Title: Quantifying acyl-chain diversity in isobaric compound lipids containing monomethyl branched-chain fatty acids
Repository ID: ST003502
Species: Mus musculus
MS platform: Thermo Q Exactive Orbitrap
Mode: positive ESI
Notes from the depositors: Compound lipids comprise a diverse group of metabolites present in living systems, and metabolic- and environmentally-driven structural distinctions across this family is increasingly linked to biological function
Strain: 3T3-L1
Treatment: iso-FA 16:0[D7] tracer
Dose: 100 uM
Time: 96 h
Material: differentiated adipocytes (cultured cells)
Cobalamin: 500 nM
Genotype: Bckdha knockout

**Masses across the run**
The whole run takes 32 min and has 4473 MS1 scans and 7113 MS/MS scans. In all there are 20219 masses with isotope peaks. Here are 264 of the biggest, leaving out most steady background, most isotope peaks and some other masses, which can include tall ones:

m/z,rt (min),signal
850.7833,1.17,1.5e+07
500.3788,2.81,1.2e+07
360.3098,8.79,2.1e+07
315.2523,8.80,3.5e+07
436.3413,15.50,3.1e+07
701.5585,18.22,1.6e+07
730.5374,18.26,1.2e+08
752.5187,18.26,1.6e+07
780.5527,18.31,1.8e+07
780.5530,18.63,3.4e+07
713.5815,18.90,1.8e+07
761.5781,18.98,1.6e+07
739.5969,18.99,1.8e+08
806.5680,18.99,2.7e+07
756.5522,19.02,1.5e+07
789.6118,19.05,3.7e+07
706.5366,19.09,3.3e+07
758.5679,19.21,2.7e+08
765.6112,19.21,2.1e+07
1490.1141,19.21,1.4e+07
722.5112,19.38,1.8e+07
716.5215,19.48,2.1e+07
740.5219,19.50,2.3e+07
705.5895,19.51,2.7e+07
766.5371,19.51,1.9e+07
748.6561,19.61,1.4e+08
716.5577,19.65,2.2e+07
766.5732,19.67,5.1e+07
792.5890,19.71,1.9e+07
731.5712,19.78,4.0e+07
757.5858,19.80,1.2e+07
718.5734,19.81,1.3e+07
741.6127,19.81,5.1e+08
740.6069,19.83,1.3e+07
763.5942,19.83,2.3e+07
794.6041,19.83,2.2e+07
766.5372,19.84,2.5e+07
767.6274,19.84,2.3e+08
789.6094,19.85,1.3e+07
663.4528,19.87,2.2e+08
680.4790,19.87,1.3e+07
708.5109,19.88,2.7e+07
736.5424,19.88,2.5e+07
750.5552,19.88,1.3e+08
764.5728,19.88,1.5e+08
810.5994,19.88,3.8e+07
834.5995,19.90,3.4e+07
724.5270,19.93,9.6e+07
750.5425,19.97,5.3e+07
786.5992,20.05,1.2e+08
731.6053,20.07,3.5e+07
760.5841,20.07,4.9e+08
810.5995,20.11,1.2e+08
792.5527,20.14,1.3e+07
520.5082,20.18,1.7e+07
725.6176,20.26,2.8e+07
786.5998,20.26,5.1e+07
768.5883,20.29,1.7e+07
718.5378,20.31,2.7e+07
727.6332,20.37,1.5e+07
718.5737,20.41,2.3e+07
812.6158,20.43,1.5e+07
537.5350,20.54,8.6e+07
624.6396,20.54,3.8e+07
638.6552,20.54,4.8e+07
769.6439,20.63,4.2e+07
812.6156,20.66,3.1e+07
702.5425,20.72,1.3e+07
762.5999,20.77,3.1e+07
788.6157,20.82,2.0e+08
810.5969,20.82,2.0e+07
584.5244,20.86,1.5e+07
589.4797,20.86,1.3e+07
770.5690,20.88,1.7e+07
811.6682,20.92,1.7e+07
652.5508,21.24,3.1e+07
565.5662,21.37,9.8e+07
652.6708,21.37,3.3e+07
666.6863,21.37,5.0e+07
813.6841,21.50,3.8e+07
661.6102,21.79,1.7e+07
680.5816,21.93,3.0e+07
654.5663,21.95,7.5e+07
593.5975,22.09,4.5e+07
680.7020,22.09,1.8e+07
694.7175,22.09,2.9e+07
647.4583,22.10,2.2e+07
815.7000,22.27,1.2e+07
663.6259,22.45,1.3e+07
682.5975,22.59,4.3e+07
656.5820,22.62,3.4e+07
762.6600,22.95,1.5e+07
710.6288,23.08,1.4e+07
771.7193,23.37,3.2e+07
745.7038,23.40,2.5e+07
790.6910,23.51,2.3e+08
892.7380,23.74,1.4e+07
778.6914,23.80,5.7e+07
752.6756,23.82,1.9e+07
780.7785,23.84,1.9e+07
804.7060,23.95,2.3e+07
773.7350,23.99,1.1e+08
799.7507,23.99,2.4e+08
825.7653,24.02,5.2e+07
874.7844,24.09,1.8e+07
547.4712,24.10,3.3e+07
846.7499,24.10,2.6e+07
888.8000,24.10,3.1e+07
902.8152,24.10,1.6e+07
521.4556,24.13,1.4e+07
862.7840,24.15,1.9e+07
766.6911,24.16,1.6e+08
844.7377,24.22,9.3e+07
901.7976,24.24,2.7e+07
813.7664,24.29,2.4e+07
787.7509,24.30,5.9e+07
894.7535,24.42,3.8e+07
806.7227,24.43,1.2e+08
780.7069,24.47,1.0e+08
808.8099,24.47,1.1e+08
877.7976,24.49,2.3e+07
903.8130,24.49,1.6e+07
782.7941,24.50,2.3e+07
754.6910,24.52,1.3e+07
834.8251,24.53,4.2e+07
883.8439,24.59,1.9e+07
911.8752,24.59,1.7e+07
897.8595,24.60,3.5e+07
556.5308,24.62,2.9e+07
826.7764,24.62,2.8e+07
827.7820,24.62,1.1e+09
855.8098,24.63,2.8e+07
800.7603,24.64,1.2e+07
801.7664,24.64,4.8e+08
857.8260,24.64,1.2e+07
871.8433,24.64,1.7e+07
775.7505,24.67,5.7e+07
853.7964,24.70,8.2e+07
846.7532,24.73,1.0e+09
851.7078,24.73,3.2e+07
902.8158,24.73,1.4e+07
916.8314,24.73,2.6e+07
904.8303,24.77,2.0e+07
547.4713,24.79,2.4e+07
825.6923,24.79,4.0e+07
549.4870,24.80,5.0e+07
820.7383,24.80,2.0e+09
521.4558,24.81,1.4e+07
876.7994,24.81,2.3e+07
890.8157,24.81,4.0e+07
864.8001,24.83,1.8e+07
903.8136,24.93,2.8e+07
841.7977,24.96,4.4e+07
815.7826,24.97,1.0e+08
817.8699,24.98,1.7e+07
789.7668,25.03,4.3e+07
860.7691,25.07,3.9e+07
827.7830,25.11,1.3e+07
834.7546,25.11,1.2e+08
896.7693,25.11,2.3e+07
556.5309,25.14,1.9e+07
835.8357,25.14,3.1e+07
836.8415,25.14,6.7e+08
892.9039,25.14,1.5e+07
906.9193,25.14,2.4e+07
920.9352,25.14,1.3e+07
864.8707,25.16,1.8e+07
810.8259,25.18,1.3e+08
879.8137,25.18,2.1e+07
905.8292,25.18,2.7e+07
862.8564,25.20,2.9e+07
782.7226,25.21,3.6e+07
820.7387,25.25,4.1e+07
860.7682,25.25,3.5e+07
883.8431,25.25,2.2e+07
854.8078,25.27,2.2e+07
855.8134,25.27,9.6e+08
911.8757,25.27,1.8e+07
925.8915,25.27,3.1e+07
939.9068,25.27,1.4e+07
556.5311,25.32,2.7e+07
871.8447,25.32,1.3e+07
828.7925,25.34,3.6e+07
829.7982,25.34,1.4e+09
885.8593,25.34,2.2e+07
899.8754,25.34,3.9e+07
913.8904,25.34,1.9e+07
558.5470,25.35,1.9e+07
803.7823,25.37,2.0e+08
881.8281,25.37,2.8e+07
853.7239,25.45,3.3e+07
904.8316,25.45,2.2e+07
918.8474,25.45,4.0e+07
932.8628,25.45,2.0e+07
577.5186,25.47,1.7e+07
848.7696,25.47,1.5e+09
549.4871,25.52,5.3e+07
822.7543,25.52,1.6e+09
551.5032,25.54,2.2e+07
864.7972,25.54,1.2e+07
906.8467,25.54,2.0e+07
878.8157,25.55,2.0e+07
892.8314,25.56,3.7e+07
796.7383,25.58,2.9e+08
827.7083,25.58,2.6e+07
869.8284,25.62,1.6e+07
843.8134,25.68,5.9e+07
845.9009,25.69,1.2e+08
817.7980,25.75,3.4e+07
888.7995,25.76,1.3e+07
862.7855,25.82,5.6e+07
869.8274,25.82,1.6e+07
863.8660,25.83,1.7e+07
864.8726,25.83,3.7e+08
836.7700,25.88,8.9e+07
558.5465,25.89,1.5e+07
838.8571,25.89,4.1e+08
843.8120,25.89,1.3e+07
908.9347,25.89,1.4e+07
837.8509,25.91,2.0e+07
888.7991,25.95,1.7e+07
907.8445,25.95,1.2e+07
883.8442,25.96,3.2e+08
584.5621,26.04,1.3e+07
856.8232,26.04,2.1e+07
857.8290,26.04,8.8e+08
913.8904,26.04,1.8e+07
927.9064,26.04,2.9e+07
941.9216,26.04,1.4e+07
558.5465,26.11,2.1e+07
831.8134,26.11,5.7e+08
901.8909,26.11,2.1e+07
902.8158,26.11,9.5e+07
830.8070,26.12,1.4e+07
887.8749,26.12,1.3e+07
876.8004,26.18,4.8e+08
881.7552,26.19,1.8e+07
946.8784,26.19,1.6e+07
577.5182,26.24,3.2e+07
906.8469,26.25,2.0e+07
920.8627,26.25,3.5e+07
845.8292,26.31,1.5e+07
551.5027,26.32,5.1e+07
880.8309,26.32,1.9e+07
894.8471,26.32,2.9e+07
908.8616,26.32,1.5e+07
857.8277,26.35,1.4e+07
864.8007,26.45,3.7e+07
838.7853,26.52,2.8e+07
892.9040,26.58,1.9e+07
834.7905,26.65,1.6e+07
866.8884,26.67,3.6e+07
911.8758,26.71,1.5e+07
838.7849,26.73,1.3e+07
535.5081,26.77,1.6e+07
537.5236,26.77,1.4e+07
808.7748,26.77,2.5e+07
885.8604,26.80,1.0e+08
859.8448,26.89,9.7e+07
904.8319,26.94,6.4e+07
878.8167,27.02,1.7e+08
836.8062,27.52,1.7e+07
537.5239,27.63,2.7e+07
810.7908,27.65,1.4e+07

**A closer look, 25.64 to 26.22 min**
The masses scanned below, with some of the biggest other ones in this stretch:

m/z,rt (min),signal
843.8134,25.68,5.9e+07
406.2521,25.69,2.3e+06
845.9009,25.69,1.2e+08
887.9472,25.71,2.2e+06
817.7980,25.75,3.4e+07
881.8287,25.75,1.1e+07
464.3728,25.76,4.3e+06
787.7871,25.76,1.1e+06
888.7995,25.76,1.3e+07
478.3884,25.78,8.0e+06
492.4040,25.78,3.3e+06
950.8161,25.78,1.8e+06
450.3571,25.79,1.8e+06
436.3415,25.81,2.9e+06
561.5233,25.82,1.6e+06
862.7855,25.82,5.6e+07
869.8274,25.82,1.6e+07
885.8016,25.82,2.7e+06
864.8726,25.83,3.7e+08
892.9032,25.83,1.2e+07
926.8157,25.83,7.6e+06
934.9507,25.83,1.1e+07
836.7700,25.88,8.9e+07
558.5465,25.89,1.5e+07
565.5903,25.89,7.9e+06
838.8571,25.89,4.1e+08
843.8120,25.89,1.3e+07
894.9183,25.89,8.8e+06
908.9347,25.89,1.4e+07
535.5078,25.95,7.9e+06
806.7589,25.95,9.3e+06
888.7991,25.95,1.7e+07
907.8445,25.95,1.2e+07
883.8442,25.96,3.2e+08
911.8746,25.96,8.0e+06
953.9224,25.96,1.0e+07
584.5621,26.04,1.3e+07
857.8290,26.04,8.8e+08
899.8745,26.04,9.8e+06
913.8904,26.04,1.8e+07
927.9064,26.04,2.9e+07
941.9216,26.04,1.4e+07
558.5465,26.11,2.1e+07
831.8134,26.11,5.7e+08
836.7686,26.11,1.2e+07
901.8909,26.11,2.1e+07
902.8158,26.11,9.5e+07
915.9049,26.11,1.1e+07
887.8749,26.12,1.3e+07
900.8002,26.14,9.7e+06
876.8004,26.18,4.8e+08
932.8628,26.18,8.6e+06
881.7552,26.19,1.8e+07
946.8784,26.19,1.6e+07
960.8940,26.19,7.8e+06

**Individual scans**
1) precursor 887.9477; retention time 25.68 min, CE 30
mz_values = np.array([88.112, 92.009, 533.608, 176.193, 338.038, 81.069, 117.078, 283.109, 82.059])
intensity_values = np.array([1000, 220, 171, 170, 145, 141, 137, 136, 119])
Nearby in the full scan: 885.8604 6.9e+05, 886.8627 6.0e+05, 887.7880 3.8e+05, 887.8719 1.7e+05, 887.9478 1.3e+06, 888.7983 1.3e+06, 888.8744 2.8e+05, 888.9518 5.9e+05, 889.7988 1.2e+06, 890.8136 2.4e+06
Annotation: Low-mass fragments fit 88.112 C5H14N+, 81.069 C6H9+.

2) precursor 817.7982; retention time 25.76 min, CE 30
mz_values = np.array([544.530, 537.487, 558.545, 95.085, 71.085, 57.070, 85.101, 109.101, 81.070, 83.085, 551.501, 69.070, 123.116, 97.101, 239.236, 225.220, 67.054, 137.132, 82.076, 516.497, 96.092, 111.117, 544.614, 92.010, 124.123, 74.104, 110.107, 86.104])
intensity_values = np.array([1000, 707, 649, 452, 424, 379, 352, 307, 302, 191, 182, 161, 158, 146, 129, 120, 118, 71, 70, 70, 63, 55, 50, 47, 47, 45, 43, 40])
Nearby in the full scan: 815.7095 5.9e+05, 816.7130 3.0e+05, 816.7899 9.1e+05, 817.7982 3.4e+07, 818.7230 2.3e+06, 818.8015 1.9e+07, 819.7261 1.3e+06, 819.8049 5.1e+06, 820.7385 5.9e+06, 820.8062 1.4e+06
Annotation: Low-mass fragments fit 137.132 C10H17+, 123.116 C9H15+, 111.117 C8H15+, 109.101 C8H13+, 97.101 C7H13+, 95.085 C7H11+, 85.101 C6H13+, 83.085 C6H11+, 81.070 C6H9+, 71.085 C5H11+, 69.070 C5H9+, 67.054 C5H7+, 57.070 C4H9+.

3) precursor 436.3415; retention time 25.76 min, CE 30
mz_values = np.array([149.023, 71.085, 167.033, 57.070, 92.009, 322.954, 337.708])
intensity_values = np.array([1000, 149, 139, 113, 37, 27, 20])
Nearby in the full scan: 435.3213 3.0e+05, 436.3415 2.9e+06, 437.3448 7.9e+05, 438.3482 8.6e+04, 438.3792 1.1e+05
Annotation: Likely formula C26H42O4 ([M+NH4]+, ion C26H46NO4+).
Peaks:
- 57.070: C4H9+
- 71.085: C5H11+
- 149.023: C8H5O3+
- 167.033: C8H7O4+
Chance of each structure for C26H42O4 [M+NH4]+:
- Dinonyl phthalate, CCCCCCCCCOC(=O)c1ccccc1C(=O)OCCCCCCCCC: 0.11
- Octyl decyl phthalate, CCCCCCCCCCOC(=O)c1ccccc1C(=O)OCCCCCCCC: 0.05
- 1-O-heptyl 2-O-undecyl benzene-1,2-dicarboxylate, CCCCCCCCCCCOC(=O)c1ccccc1C(=O)OCCCCCCC: 0.04
- bis(2-ethylheptyl) benzene-1,2-dicarboxylate, CCCCCC(CC)COC(=O)c1ccccc1C(=O)OCC(CC)CCCCC: 0.03
- other: 0.77

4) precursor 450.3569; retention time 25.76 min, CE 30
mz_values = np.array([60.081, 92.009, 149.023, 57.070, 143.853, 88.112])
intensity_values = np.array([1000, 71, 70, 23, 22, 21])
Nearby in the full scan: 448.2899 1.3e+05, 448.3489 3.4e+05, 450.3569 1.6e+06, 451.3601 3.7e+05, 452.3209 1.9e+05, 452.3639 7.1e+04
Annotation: The ion is C27H48NO4+. A better scan would help confirm this.
Peaks:
- 60.081: C3H10N+
- 149.023: C8H5O3+

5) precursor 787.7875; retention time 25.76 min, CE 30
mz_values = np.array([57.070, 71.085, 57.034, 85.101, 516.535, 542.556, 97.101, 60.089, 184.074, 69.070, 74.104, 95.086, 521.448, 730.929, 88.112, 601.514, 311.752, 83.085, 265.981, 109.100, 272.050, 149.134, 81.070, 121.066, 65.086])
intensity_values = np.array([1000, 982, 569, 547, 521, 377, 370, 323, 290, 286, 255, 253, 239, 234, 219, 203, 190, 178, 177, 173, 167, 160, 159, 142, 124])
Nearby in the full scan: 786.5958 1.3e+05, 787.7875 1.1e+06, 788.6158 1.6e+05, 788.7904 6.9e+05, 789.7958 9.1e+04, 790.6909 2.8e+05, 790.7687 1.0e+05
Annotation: Low-mass fragments fit 109.100 C8H13+, 97.101 C7H13+, 95.086 C7H11+, 88.112 C5H14N+, 85.101 C6H13+, 83.085 C6H11+, 71.085 C5H11+, 69.070 C5H9+, 57.070 C4H9+, 57.034 C3H5O+.

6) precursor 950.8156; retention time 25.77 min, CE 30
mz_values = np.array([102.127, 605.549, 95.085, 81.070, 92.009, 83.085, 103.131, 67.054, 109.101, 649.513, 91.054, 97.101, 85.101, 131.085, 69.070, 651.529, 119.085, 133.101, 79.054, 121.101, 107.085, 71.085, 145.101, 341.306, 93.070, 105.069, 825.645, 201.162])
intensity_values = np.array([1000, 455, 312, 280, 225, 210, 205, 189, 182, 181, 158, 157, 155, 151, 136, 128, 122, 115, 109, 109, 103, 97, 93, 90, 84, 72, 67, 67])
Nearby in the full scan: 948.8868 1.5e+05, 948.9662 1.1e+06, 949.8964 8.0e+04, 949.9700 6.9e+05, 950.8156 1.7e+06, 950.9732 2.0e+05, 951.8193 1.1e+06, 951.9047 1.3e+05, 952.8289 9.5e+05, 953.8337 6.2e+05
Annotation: Best ion formula, uncertain: C61H108NO6+.
Peaks:
- 67.054: C5H7+
- 69.070: C5H9+
- 71.085: C5H11+
- 79.054: C6H7+
- 81.070: C6H9+
- 83.085: C6H11+
- 85.101: C6H13+
- 91.054: C7H7+
- 93.070: C7H9+
- 95.085: C7H11+
- 97.101: C7H13+
- 105.069: C8H9+
- 107.085: C8H11+
- 109.101: C8H13+
- 119.085: C9H11+
- 121.101: C9H13+
- 131.085: C10H11+
- 133.101: C10H13+
- 145.101: C11H13+
- 605.549: C39H73O4+

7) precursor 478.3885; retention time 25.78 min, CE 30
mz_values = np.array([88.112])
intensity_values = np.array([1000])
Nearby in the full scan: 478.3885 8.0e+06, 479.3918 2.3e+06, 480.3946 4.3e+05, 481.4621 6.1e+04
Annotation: The ion is C29H52NO4+. Class: Steroids and steroid derivatives. A better scan would help confirm this.
Peaks:
- 88.112: C5H14N+

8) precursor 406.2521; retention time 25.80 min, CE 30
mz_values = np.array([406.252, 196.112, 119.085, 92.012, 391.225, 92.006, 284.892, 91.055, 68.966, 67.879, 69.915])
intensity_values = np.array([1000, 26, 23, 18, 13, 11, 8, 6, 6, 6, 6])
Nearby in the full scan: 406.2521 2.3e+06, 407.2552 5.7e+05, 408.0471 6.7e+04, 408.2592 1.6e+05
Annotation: Tentatively diAMS, CC(C)(c1ccccc1)c1ccc(Nc2ccc(C(C)(C)c3ccccc3)cc2)cc1 (C30H31N, [M+H]+).

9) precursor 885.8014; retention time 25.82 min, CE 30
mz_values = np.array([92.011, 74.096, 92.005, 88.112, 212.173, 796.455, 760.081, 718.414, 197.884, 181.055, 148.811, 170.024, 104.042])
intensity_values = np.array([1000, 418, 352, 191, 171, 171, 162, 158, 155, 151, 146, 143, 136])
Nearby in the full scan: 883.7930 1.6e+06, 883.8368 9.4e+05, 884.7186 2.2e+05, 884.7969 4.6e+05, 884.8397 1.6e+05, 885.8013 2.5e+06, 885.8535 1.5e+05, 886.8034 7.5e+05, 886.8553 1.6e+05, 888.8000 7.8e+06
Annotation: Low-mass fragments fit 88.112 C5H14N+, 74.096 C4H12N+.

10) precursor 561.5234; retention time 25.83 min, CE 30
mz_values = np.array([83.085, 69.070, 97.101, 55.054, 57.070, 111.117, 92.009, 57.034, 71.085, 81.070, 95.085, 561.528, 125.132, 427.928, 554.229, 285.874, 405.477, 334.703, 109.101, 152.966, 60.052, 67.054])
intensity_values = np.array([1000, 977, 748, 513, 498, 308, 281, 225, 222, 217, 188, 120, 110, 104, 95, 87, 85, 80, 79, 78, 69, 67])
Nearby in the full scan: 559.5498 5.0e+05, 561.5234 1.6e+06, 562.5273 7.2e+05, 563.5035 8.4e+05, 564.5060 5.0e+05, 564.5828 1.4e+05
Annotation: Formula candidates: C37H69O3+, score 0.87. Under C37H69O3+: fragments: 125.132 C9H17+, 111.117 C8H15+, 109.101 C8H13+, 97.101 C7H13+, 95.085 C7H11+, 83.085 C6H11+, 81.070 C6H9+, 71.085 C5H11+, 69.070 C5H9+, 67.054 C5H7+, 57.070 C4H9+, 57.034 C3H5O+, 55.054 C4H7+.

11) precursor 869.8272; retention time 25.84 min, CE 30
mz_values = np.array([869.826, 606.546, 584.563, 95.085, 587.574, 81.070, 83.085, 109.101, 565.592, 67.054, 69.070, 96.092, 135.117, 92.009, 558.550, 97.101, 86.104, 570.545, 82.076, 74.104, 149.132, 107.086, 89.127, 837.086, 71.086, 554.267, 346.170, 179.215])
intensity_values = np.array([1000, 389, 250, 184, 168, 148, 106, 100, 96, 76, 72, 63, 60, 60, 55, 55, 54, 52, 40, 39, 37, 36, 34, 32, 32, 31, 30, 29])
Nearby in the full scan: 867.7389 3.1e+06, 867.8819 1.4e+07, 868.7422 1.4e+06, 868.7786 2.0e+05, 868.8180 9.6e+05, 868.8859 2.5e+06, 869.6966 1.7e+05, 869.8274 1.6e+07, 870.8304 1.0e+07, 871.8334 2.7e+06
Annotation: Low-mass fragments fit 149.132 C11H17+, 135.117 C10H15+, 109.101 C8H13+, 107.086 C8H11+, 97.101 C7H13+, 95.085 C7H11+, 83.085 C6H11+, 81.070 C6H9+, 71.086 C5H11+, 69.070 C5H9+, 67.054 C5H7+.

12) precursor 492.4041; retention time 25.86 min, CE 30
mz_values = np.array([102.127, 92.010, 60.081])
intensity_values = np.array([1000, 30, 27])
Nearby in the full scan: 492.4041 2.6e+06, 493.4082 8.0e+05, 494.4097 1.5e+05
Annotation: Best ion formula, uncertain: C30H54NO4+.

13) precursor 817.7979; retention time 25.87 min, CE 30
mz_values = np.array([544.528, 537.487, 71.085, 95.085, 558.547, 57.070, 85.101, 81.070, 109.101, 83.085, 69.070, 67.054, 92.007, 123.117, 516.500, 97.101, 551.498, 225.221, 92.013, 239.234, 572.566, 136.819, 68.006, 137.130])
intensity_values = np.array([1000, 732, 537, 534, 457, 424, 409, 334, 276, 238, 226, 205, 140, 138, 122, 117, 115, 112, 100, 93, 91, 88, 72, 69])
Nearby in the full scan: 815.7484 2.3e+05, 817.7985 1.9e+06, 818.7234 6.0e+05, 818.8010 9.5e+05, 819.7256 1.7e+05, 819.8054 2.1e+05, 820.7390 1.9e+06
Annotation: Low-mass fragments fit 123.117 C9H15+, 109.101 C8H13+, 97.101 C7H13+, 95.085 C7H11+, 85.101 C6H13+, 83.085 C6H11+, 81.070 C6H9+, 71.085 C5H11+, 69.070 C5H9+, 67.054 C5H7+, 57.070 C4H9+.

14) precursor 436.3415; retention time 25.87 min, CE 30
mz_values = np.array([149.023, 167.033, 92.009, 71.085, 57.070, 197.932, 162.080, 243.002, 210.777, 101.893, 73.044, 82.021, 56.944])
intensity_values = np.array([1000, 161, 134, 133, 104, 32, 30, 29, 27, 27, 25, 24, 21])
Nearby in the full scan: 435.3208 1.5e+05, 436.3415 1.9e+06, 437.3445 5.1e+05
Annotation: Likely formula C26H42O4 ([M+NH4]+, ion C26H46NO4+).
Peaks:
- 57.070: C4H9+
- 71.085: C5H11+
- 149.023: C8H5O3+
- 167.033: C8H7O4+
Chance of each structure for C26H42O4 [M+NH4]+:
- Dinonyl phthalate, CCCCCCCCCOC(=O)c1ccccc1C(=O)OCCCCCCCCC: 0.11
- Octyl decyl phthalate, CCCCCCCCCCOC(=O)c1ccccc1C(=O)OCCCCCCCC: 0.05
- 1-O-heptyl 2-O-undecyl benzene-1,2-dicarboxylate, CCCCCCCCCCCOC(=O)c1ccccc1C(=O)OCCCCCCC: 0.04
- bis(2-ethylheptyl) benzene-1,2-dicarboxylate, CCCCCC(CC)COC(=O)c1ccccc1C(=O)OCC(CC)CCCCC: 0.03
- other: 0.77

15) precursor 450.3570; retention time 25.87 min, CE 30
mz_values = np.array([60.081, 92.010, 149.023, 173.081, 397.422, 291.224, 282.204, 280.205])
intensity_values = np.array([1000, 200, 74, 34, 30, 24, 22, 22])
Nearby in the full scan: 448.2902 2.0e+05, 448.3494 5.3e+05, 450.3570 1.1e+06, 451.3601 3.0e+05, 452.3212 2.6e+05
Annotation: Best ion formula, uncertain: C27H48NO4+. A better scan would help confirm this.
Peaks:
- 60.081: C3H10N+
- 149.023: C8H5O3+

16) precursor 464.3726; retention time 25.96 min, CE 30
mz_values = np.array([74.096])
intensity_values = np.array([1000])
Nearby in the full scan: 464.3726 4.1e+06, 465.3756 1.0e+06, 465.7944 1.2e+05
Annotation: Best ion formula, uncertain: C28H50NO4+.
Peaks:
- 74.096: C4H12N+

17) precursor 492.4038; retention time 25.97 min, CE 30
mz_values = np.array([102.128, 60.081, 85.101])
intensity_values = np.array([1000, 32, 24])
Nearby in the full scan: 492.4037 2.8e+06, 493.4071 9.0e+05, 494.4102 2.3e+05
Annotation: Best ion formula, uncertain: C30H54NO4+.

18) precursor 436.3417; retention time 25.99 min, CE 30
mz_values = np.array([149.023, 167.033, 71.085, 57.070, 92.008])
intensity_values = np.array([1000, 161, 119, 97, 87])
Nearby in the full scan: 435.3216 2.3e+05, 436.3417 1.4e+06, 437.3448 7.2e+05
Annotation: Likely formula C26H42O4 ([M+NH4]+, ion C26H46NO4+). Class: Benzene and substituted derivatives.
Peaks:
- 57.070: C4H9+
- 71.085: C5H11+
- 149.023: C8H5O3+
- 167.033: C8H7O4+
Chance of each structure for C26H42O4 [M+NH4]+:
- Dinonyl phthalate, CCCCCCCCCOC(=O)c1ccccc1C(=O)OCCCCCCCCC: 0.11
- Octyl decyl phthalate, CCCCCCCCCCOC(=O)c1ccccc1C(=O)OCCCCCCCC: 0.05
- 1-O-heptyl 2-O-undecyl benzene-1,2-dicarboxylate, CCCCCCCCCCCOC(=O)c1ccccc1C(=O)OCCCCCCC: 0.04
- bis(2-ethylheptyl) benzene-1,2-dicarboxylate, CCCCCC(CC)COC(=O)c1ccccc1C(=O)OCC(CC)CCCCC: 0.03
- other: 0.77

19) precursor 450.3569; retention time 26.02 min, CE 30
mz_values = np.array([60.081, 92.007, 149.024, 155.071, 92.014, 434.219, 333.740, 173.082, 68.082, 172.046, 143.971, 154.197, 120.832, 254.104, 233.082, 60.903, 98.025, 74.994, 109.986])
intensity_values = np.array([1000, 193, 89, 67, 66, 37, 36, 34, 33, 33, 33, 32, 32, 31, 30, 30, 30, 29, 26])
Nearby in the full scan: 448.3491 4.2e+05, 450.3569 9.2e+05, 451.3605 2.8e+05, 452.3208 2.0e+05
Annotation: The ion is C27H48NO4+. A better scan would help confirm this.
Peaks:
- 60.081: C3H10N+
- 149.024: C8H5O3+
- 155.071: C8H11O3+

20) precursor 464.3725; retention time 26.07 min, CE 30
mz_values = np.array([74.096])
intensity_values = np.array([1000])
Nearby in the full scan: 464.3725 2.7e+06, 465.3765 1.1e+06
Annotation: Best ion formula, uncertain: C28H50NO4+. Class: Steroids and steroid derivatives.
Peaks:
- 74.096: C4H12N+

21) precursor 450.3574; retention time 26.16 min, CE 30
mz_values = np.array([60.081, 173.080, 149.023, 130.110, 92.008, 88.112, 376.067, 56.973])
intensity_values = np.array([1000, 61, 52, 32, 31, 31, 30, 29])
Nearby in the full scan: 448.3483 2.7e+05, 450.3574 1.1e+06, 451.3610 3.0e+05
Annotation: The ion is C27H48NO4+. A better scan would help confirm this.
Peaks:
- 60.081: C3H10N+
- 149.023: C8H5O3+
- 173.080: C8H13O4+

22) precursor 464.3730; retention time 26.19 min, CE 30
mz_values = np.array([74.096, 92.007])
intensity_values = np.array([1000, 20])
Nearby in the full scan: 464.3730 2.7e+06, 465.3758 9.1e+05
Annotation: Best ion formula, uncertain: C28H50NO4+. Class: Steroids and steroid derivatives.
Peaks:
- 74.096: C4H12N+

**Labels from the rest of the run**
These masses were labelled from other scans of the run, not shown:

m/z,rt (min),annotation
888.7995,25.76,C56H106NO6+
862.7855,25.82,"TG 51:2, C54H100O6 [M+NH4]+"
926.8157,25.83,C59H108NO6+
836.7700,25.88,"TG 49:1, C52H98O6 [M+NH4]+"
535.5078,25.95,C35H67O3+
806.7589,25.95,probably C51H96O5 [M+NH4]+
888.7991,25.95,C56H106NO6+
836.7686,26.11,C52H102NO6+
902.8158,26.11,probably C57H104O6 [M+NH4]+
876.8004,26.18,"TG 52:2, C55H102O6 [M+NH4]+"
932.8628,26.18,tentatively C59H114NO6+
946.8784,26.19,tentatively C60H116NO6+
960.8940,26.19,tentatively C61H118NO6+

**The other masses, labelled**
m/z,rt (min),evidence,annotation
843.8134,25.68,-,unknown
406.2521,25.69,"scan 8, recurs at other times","tentatively diAMS, C30H31N [M+H]+, usually a lab contaminant (perhaps background, or a peak's tail)"
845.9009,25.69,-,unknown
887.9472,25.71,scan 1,unknown
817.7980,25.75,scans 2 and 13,unknown
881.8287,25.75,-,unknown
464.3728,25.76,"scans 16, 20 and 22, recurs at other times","tentatively C28H50NO4+ (perhaps background, or a peak's tail)"
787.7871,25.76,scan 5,unknown
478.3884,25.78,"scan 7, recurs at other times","probably C29H52NO4+ (perhaps background, or a peak's tail)"
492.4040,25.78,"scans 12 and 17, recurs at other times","tentatively C30H54NO4+ (perhaps background, or a peak's tail)"
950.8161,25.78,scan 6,tentatively C61H108NO6+
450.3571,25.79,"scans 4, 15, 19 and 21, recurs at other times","probably C27H48NO4+ (perhaps background, or a peak's tail)"
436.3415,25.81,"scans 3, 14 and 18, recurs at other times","probably C26H42O4 [M+NH4]+ (perhaps background, or a peak's tail)"
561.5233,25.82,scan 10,unknown
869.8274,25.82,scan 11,unknown
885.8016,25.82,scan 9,unknown
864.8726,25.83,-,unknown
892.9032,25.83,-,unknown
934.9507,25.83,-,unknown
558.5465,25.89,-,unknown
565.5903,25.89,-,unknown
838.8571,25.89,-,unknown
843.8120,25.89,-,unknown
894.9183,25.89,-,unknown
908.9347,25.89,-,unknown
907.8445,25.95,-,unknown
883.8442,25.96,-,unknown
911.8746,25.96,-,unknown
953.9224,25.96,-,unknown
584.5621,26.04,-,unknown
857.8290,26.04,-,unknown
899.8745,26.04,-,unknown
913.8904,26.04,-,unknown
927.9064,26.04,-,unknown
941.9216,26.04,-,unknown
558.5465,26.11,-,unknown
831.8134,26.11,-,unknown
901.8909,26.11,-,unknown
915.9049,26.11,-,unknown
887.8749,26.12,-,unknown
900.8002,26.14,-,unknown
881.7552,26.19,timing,probably [M+Na]+ of the molecule that gives 876.8004 (TG 52:2)

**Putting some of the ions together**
- At 26.18 min, 2 masses probably come from one molecule, TG 52:2 (C55H102O6): 876.8004 [M+NH4]+ and 881.7552 [M+Na]+.